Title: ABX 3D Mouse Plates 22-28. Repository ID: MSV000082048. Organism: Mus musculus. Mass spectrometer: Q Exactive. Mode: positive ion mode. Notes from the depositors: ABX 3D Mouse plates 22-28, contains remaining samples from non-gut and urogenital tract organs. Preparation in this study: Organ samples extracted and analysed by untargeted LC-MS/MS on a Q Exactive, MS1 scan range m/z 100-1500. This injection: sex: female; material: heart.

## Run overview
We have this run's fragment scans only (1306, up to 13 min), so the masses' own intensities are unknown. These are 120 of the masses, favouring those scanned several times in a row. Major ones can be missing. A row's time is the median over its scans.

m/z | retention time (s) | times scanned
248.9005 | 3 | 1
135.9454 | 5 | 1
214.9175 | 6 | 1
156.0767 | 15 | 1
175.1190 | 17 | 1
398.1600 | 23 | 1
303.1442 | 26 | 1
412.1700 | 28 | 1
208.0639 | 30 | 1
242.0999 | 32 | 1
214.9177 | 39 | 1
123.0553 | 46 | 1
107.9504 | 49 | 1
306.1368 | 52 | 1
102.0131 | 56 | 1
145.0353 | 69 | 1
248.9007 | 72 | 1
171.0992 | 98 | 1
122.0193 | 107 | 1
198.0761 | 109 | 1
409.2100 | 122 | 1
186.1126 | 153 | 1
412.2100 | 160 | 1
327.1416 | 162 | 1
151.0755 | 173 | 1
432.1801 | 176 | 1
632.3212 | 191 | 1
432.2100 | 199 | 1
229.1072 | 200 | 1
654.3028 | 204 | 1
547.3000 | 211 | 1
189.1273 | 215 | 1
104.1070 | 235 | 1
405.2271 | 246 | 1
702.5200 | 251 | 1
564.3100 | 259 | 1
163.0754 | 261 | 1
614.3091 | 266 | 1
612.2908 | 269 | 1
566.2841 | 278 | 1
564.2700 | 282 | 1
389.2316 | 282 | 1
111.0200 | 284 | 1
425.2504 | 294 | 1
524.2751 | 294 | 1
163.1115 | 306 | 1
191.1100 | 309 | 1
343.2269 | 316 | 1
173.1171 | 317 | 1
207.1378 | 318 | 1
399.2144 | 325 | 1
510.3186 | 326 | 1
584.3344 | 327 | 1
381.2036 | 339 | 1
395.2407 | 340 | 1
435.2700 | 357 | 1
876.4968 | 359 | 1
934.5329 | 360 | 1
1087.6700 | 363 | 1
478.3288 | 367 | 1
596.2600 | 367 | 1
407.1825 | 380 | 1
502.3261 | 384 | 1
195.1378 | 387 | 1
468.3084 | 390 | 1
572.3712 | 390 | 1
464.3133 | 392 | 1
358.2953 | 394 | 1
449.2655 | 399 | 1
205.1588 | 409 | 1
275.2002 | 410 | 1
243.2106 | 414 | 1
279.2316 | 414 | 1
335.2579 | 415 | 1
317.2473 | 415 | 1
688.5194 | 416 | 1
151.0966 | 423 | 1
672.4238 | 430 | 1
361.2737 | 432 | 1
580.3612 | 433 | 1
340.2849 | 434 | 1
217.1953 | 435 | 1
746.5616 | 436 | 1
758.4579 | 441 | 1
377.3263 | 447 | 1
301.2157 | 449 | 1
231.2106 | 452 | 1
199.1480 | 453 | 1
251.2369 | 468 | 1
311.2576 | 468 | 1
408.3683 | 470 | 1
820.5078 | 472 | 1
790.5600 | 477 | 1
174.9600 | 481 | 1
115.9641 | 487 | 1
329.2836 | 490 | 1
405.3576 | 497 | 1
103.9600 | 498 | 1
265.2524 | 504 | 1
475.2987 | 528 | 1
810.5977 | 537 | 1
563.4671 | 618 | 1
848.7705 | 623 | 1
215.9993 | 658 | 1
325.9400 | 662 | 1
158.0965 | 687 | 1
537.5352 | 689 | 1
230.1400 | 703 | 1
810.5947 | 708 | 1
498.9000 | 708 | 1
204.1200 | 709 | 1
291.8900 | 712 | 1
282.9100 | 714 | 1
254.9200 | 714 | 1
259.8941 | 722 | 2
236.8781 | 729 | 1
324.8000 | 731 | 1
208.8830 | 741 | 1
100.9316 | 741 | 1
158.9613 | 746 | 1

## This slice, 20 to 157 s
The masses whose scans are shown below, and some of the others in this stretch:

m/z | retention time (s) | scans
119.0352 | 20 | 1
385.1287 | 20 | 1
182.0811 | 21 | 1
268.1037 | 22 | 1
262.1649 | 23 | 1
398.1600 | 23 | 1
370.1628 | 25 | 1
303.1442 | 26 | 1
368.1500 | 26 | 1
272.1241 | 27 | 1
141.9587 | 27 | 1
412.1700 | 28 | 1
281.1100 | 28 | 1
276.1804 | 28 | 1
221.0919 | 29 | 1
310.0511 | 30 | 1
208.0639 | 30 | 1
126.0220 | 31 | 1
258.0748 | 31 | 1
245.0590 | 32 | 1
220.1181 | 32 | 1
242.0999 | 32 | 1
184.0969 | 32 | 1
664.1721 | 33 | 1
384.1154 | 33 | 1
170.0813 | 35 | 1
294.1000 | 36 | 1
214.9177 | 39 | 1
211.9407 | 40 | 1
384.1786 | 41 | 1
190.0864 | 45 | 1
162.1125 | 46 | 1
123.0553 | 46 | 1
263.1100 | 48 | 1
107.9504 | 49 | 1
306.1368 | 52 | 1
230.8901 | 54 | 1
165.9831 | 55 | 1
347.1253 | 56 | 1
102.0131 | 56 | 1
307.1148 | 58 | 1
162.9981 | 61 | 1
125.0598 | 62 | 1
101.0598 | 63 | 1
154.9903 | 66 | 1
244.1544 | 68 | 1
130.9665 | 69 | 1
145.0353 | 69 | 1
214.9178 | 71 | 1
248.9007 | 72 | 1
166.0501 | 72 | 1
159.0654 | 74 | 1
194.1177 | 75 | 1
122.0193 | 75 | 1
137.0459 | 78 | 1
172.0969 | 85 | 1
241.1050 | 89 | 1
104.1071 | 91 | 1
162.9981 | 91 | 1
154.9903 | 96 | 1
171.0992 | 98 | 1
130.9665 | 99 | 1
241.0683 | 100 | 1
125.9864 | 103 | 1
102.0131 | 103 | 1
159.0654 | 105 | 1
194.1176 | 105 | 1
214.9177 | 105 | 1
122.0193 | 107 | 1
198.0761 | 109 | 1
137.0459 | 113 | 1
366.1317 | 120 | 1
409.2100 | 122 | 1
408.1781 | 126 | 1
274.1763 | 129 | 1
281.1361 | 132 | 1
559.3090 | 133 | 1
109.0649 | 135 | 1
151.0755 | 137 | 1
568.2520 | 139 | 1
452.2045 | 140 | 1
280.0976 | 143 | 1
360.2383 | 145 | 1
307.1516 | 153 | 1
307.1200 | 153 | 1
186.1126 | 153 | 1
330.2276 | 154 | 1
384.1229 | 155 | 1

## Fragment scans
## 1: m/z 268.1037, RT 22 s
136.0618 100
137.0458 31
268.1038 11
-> Ion C10H14N5O4+, likely [M+H]+ of C10H13N5O4; structure open. Estimated probability 0.77. Likely class: Purine nucleosides.
Annotated peaks: 268.1038 C10H14N5O4+ (precursor); 137.0458 C5H5N4O+; 136.0618 C5H6N5+
Structure candidates for C10H13N5O4 [M+H]+, most likely first: Adenosine, Nc1ncnc2c1ncn2C1OC(CO)C(O)C1O: 38%; 2-(hydroxymethyl)-5-(2-imino-1H-purin-9-yl)oxolane-3,4-diol, N=c1nc2c(c[nH]1)ncn2C1OC(CO)C(O)C1O: 6%; 2-(6-aminopurin-9-yl)-5-methoxyoxolane-3,4-diol, COC1OC(n2cnc3c(N)ncnc32)C(O)C1O: 6%; 2-(6-aminopurin-9-yl)oxane-3,4,5-triol, Nc1ncnc2c1ncn2C1OCC(O)C(O)C1O: 4%; none of these: 46%

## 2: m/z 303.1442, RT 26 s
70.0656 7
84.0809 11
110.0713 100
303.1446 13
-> Ion C15H19N4O3+, likely [M+H]+ of C15H18N4O3; structure open. Estimated probability 0.95. Likely class: Carboxylic acids and derivatives.
Annotated peaks: 303.1446 C15H19N4O3+ (precursor); 110.0713 C5H8N3+; 84.0809 C5H10N+; 70.0656 C4H8N+
Structure candidates for C15H18N4O3 [M+H]+, most likely first: Histidinyl-Phenylalanine, NC(Cc1cnc[nH]1)C(=O)NC(Cc1ccccc1)C(=O)O: 12%; none of these: 88%

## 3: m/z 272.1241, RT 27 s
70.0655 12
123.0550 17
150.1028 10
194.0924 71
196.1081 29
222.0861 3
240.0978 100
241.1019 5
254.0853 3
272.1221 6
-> Ion C11H18N3O5+, likely [M+H]+ of C11H17N3O5; structure open. Estimated probability 0.84.
Annotated peaks: 272.1221 C11H18N3O5+ (precursor); 240.0978 C10H14N3O4+ (CH4O lost); 196.1081 C9H14N3O2+ (C2H4O3 lost); 194.0924 C9H12N3O2+ (C2H6O3 lost); 150.1028 C8H12N3+; 123.0550 C6H7N2O+; 70.0655 C4H8N+
Structure candidates for C11H17N3O5 [M+H]+, most likely first: COC(C)C(NC(Cc1cnc[nH]1)C(=O)O)C(=O)O (in silico): 14%; none of these: 86%

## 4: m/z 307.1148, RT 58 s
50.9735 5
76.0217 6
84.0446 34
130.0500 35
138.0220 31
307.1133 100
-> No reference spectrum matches. Ranked ion formulas (unconfirmed): C12H23N2O3S2+, score 0.39. By mass alone: 130.0500 C5H8NO3+, 84.0446 C4H6NO+. Commonly read as 84.0446 (glutamate or glutamine fragment), though other structures fit.

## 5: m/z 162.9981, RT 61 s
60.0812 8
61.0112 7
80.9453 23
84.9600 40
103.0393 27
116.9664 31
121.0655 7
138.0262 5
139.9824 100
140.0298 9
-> Likely inorganic or metal-containing ion. Estimated probability 0.80.

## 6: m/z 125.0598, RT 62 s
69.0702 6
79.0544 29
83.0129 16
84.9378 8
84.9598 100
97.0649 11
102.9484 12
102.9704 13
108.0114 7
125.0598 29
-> Tentative composition C7H9O2+. This spectrum alone may not be enough to confirm it. Some main peaks are unassigned, so the spectrum may be mixed.

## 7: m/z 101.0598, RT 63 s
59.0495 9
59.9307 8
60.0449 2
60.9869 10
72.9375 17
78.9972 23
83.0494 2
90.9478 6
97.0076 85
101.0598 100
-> Ion formula C5H9O2+; adduct and structure open. A better scan would help confirm this. Some main peaks are unassigned, so the spectrum may be mixed.

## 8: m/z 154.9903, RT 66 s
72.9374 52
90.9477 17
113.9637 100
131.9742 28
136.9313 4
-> Likely inorganic or metal-containing ion. Estimated probability 0.80.

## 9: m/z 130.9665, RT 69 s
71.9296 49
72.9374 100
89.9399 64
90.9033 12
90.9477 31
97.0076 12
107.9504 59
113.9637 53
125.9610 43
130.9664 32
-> Likely inorganic or metal-containing ion. Estimated probability 0.80.

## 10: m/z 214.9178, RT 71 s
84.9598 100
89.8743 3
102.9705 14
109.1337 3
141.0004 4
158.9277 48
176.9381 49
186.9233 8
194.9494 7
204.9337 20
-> Likely inorganic or metal-containing ion. Estimated probability 0.80.

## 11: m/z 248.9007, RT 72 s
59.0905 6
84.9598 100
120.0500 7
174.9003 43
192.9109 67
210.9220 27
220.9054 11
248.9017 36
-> Likely inorganic or metal-containing ion. Estimated probability 0.80.

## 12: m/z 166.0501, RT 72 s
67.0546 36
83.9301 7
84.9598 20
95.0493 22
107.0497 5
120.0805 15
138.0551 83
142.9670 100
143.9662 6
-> Ion formula C8H8NO3+; adduct and structure open. A better scan would help confirm this. Estimated probability 0.93.
Annotated peaks: 138.0551 C7H8NO2+ (CO lost); 107.0497 C7H7O+ (CHNO2 lost); 95.0493 C6H7O+ (C2HNO2 lost); 67.0546 C5H7+ (C3HNO3 lost)

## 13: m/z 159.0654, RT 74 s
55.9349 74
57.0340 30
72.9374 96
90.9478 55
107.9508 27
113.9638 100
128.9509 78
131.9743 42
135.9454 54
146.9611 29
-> Tentative composition C7H11O4+. A better scan would help confirm this. Some main peaks are unassigned, so the spectrum may be mixed.

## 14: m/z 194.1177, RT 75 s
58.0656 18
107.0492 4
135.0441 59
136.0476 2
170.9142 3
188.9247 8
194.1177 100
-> [M]+ of C11H16NO2; best candidate, uncertain: (4-carboxyphenyl)methyl-trimethylazanium, C[N+](C)(C)Cc1ccc(C(=O)O)cc1. Estimated probability 0.57.
Annotated peaks: 194.1177 C11H16NO2+ (precursor); 135.0441 C8H7O2+ (C3H9N lost); 107.0492 C7H7O+ (C4H9NO lost); 58.0656 C3H8N+
Structure candidates for C11H16NO2 [M]+, most likely first: (4-carboxyphenyl)methyl-trimethylazanium, C[N+](C)(C)Cc1ccc(C(=O)O)cc1: 57%; (3-carboxyphenyl)methyl-trimethylazanium, C[N+](C)(C)Cc1cccc(C(=O)O)c1: 6%; none of these: 37%

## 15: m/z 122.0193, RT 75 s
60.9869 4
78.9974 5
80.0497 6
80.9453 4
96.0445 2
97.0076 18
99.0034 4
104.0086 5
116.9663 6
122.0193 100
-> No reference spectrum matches. No formula scored well. Losses from the precursor: H2O to 104.0086.

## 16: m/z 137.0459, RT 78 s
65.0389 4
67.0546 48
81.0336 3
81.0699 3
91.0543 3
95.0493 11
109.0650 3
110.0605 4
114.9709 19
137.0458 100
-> Tentative composition C5H5N4O+.

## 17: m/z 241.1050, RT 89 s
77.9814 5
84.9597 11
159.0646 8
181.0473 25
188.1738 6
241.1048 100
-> Ion C10H18NaO5+, likely [M+Na]+ of C10H18O5; structure open. Estimated probability 0.75.
Annotated peaks: 241.1048 C10H18NaO5+ (precursor); 181.0473 C7H10NaO4+ (C3H8O lost); 159.0646 C7H11O4+ (C3H7NaO lost)
Structure candidates for C10H18O5 [M+Na]+, most likely first: (2-acetyloxy-3-propan-2-yloxypropyl) acetate, CC(=O)OCC(COC(C)C)OC(C)=O: 11%; none of these: 89%

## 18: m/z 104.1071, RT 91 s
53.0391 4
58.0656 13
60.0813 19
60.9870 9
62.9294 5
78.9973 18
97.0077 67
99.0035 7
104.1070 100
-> Ion formula C5H14NO+; adduct and structure open.

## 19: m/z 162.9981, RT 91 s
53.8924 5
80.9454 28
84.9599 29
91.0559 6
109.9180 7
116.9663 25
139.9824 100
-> Likely inorganic or metal-containing ion. Estimated probability 0.80.

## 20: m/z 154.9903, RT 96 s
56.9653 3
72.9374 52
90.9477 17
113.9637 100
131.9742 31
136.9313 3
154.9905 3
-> Likely inorganic or metal-containing ion. Estimated probability 0.80.

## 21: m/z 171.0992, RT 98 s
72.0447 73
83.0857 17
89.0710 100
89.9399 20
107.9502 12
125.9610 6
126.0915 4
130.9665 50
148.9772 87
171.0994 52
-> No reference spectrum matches. No formula scored well.

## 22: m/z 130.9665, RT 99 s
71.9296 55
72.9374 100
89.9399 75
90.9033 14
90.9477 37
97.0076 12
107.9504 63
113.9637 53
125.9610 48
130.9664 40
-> Reads as iron adduct ion (FeC2H5NO2+). Estimated probability 0.97.

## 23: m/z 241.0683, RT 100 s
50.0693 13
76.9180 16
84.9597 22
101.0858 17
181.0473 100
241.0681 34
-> Tentatively triacetin, CC(=O)OCC(COC(C)=O)OC(C)=O or a related isomer (C9H14O6, [M+Na]+). Estimated probability 0.57.
Annotated peaks: 241.0681 C9H14NaO6+ (precursor); 181.0473 C7H10NaO4+ (C2H4O2 lost)
Structure candidates for C9H14O6 [M+Na]+, most likely first: triacetin, CC(=O)OCC(COC(C)=O)OC(C)=O: 44%; none of these: 56%

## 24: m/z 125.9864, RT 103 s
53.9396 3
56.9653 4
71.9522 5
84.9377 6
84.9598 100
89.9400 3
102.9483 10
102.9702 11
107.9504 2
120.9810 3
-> Likely inorganic or metal-containing ion. Estimated probability 0.80.

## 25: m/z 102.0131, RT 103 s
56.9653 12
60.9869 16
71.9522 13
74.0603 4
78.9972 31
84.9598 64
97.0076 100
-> Likely inorganic or metal-containing ion. Estimated probability 0.80.

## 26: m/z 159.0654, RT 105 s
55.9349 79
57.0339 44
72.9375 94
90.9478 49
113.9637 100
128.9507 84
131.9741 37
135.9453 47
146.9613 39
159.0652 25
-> Tentative composition C7H11O4+. A better scan would help confirm this. Some main peaks are unassigned, so the spectrum may be mixed.

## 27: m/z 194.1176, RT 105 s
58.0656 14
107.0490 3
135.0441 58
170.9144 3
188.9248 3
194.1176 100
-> [M]+ of C11H16NO2; best candidate, uncertain: (4-carboxyphenyl)methyl-trimethylazanium, C[N+](C)(C)Cc1ccc(C(=O)O)cc1. Estimated probability 0.58.
Annotated peaks: 194.1176 C11H16NO2+ (precursor); 135.0441 C8H7O2+ (C3H9N lost); 107.0490 C7H7O+ (C4H9NO lost); 58.0656 C3H8N+
Structure candidates for C11H16NO2 [M]+, most likely first: (4-carboxyphenyl)methyl-trimethylazanium, C[N+](C)(C)Cc1ccc(C(=O)O)cc1: 58%; (3-carboxyphenyl)methyl-trimethylazanium, C[N+](C)(C)Cc1cccc(C(=O)O)c1: 6%; none of these: 36%

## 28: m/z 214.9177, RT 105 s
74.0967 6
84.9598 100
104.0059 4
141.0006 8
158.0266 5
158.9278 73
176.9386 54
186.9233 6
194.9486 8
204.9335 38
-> Likely inorganic or metal-containing ion. Estimated probability 0.80.

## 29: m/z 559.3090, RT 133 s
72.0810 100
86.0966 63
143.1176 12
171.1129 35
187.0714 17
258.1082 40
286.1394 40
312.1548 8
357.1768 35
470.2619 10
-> Ion C24H43N6O9+, likely [M+H]+ of C24H42N6O9; structure open. Estimated probability 0.91.
Annotated peaks: 470.2619 C21H36N5O7+ (C3H7NO2 lost); 357.1768 C15H25N4O6+; 312.1548 C14H22N3O5+; 286.1394 C12H20N3O5+; 258.1082 C10H16N3O5+; 187.0714 C7H11N2O4+; 171.1129 C8H15N2O2+; 143.1176 C7H15N2O+; 86.0966 C5H12N+; 72.0810 C4H10N+

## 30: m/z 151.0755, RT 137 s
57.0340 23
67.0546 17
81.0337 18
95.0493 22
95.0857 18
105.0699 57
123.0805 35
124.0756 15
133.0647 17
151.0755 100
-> Ion formula C9H11O2+; adduct and structure open. Estimated probability 1.00.
Annotated peaks: 151.0755 C9H11O2+ (precursor); 133.0647 C9H9O+ (H2O lost); 123.0805 C8H11O+ (CO lost); 105.0699 C8H9+ (CH2O2 lost); 95.0857 C7H11+ (C2O2 lost); 95.0493 C6H7O+ (C3H4O lost); 81.0337 C5H5O+ (C4H6O lost); 67.0546 C5H7+ (C4H4O2 lost); 57.0340 C3H5O+ (C6H6O lost)
Structure candidates for C9H12O3 [M+H-H2O]+, most likely first: 4-(cyclopenten-1-yl)-4-oxobutanoic acid, O=C(O)CCC(=O)C1=CCCC1: 12%; 3-(4-oxocyclohex-2-en-1-yl)propanoic acid, O=C(O)CCC1C=CC(=O)CC1: 8%; none of these: 80%

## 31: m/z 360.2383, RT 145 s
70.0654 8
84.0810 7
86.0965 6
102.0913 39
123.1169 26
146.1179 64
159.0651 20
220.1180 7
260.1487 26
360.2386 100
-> Ion C18H34NO6+, likely [M+H]+ of C18H33NO6; structure open. Estimated probability 0.96. Likely class: Fatty Acyls.
Annotated peaks: 360.2386 C18H34NO6+ (precursor); 260.1487 C12H22NO5+; 220.1180 C9H18NO5+; 159.0651 C7H11O4+; 146.1179 C7H16NO2+; 123.1169 C9H15+; 102.0913 C5H12NO+; 86.0965 C5H12N+; 84.0810 C5H10N+; 70.0654 C4H8N+
Structure candidates for C18H33NO6 [M+H]+, most likely first: COC(=O)CCC(=O)OCCOCCN1C(C)(C)CC(O)CC1(C)C (in silico): 13%; COC(=O)CCC(=O)OC1CC(C)(C)N(OCC(C)(C)O)C(C)(C)C1: 7%; none of these: 80%

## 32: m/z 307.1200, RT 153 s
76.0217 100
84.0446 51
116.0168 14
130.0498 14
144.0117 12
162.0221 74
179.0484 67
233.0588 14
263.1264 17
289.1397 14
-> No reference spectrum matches. No formula scored well. By mass alone: 84.0446 C4H6NO+. Commonly read as 84.0446 (glutamate or glutamine fragment), though other structures fit.

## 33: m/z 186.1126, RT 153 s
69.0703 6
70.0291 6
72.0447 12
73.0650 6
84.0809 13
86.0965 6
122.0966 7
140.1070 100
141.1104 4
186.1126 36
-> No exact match. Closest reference: 2-methyl-2-(piperidin-1-yl)propanoic acid, CC(C)(C(=O)O)N1CCCCC1 ([M+H]+ 172.1332), shifted by +13.9793 (+O -H2). Ion C9H16NO3+, neutral C9H15NO3. The scaffold is a hypothesis.
Annotated peaks: 186.1126 C9H16NO3+ (precursor); 140.1070 C8H14NO+ (CH2O2 lost); 86.0965 C5H12N+; 84.0809 C5H10N+; 72.0447 C3H6NO+; 70.0291 C3H4NO+; 69.0703 C5H9+

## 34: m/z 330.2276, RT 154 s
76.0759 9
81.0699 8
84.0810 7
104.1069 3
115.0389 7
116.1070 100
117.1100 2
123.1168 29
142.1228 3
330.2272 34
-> Ion C17H32NO5+, likely [M+H]+ of C17H31NO5; structure open. Estimated probability 0.97. Likely class: Fatty Acyls.
Annotated peaks: 330.2272 C17H32NO5+ (precursor); 123.1168 C9H15+; 116.1070 C6H14NO+; 115.0389 C5H7O3+; 84.0810 C5H10N+; 81.0699 C6H9+; 76.0759 C3H10NO+
Structure candidates for C17H31NO5 [M+H]+, most likely first: COCCN1C(C)(C)CC(OC(=O)CCCC(=O)O)CC1(C)C (in silico): 9%; COCCN1C(C)(C)CC(OC(=O)CCC(=O)OC)CC1(C)C (in silico): 6%; none of these: 85%

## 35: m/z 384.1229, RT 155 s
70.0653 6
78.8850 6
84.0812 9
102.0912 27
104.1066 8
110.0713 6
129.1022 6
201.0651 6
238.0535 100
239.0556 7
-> Ion C16H22N3O6S+, likely [M+H]+ of C16H21N3O6S; structure open. A better scan would help confirm this. Estimated probability 0.80.
Annotated peaks: 238.0535 C11H12NO3S+; 201.0651 C11H9N2O2+; 129.1022 C6H13N2O+; 110.0713 C5H8N3+; 104.1066 C5H14NO+; 102.0912 C5H12NO+; 84.0812 C5H10N+; 70.0653 C4H8N+

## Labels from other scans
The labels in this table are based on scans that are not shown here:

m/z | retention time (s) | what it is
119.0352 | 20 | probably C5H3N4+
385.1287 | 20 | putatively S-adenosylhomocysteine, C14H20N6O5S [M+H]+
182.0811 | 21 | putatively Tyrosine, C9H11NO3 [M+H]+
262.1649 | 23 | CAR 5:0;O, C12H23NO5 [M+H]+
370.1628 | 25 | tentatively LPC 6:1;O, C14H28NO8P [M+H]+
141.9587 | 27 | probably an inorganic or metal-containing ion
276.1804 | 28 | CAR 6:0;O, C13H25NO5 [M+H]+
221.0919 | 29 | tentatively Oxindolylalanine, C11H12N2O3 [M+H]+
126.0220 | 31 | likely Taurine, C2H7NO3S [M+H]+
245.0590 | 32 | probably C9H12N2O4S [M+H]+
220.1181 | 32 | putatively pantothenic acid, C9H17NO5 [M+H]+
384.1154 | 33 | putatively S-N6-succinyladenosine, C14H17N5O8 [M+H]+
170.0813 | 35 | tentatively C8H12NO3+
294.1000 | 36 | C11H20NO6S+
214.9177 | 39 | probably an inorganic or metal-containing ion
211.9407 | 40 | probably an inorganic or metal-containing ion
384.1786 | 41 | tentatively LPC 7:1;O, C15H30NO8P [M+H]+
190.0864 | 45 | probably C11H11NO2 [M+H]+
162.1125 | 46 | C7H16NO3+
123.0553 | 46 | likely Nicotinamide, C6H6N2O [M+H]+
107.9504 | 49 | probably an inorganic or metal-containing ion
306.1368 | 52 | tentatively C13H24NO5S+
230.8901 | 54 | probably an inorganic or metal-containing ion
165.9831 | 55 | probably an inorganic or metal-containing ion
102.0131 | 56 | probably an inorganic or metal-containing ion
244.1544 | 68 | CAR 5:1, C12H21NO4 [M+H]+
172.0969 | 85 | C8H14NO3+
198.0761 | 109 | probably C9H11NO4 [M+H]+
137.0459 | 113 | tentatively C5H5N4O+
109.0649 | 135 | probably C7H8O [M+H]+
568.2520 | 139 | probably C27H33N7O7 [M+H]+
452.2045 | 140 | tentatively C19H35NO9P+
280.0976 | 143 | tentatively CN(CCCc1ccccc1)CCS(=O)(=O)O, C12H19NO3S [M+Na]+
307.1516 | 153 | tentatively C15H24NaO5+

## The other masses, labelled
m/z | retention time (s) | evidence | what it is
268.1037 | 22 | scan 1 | probably C10H13N5O4 [M+H]+
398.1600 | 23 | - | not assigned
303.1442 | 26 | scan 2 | probably C15H18N4O3 [M+H]+
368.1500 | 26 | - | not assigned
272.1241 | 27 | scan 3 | probably C11H17N3O5 [M+H]+
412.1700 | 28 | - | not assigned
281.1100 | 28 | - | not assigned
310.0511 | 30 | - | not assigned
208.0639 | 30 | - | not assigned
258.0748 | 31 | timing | probably [M+K]+ of the molecule that gives 220.1181 (putatively pantothenic acid)
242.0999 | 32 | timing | probably [M+Na]+ of the molecule that gives 220.1181 (putatively pantothenic acid)
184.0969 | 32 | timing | probably [M+H-2H2O]+ of the molecule that gives 220.1181 (putatively pantothenic acid)
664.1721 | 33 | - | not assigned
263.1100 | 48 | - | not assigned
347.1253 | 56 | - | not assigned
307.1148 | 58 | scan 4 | not assigned
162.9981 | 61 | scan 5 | probably an inorganic or metal-containing ion
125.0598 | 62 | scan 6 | tentatively C7H9O2+ (the spectrum may be mixed)
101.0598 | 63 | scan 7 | probably C5H9O2+ (the spectrum may be mixed)
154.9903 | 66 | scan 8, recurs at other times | probably an inorganic or metal-containing ion (perhaps background, or a peak's tail)
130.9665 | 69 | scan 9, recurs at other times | probably an inorganic or metal-containing ion (perhaps background, or a peak's tail)
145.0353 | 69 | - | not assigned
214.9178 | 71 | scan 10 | probably an inorganic or metal-containing ion
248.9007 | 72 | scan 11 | probably an inorganic or metal-containing ion
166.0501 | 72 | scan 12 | probably C8H8NO3+
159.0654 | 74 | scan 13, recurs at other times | tentatively C7H11O4+ (the spectrum may be mixed) (perhaps background, or a peak's tail)
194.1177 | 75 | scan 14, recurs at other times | tentatively (4-carboxyphenyl)methyl-trimethylazanium, C11H16NO2 [M]+, usually a lab contaminant (perhaps background, or a peak's tail)
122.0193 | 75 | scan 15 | not assigned
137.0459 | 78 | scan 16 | tentatively C5H5N4O+
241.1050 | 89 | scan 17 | probably C10H18O5 [M+Na]+
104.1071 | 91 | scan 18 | probably C5H14NO+
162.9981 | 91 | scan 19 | probably an inorganic or metal-containing ion
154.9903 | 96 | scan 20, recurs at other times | probably an inorganic or metal-containing ion (perhaps background, or a peak's tail)
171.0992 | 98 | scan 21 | not assigned
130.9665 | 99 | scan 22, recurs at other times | probably an iron adduct ion (perhaps background, or a peak's tail)
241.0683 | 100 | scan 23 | tentatively triacetin or an isomer, C9H14O6 [M+Na]+
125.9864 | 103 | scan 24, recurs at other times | probably an inorganic or metal-containing ion (perhaps background, or a peak's tail)
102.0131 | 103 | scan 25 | probably an inorganic or metal-containing ion
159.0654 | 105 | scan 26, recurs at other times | tentatively C7H11O4+ (the spectrum may be mixed) (perhaps background, or a peak's tail)
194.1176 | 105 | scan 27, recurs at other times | tentatively (4-carboxyphenyl)methyl-trimethylazanium, C11H16NO2 [M]+, usually a lab contaminant (perhaps background, or a peak's tail)
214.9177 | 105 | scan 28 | probably an inorganic or metal-containing ion
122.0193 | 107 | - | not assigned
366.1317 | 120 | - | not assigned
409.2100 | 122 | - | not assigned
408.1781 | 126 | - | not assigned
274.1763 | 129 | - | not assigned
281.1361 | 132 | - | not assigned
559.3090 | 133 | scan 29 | probably C24H42N6O9 [M+H]+
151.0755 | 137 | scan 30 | C9H11O2+
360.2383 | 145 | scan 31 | probably C18H33NO6 [M+H]+
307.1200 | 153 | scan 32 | not assigned
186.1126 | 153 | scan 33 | probably C9H15NO3 [M+H]+
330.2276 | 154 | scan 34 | probably C17H31NO5 [M+H]+
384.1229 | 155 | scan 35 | probably C16H21N3O6S [M+H]+

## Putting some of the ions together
- At 32 s, 4 masses probably come from one molecule, putatively pantothenic acid (C9H17NO5): 220.1181 [M+H]+, 242.0999 [M+Na]+, 258.0748 [M+K]+ and 184.0969 [M+H-2H2O]+.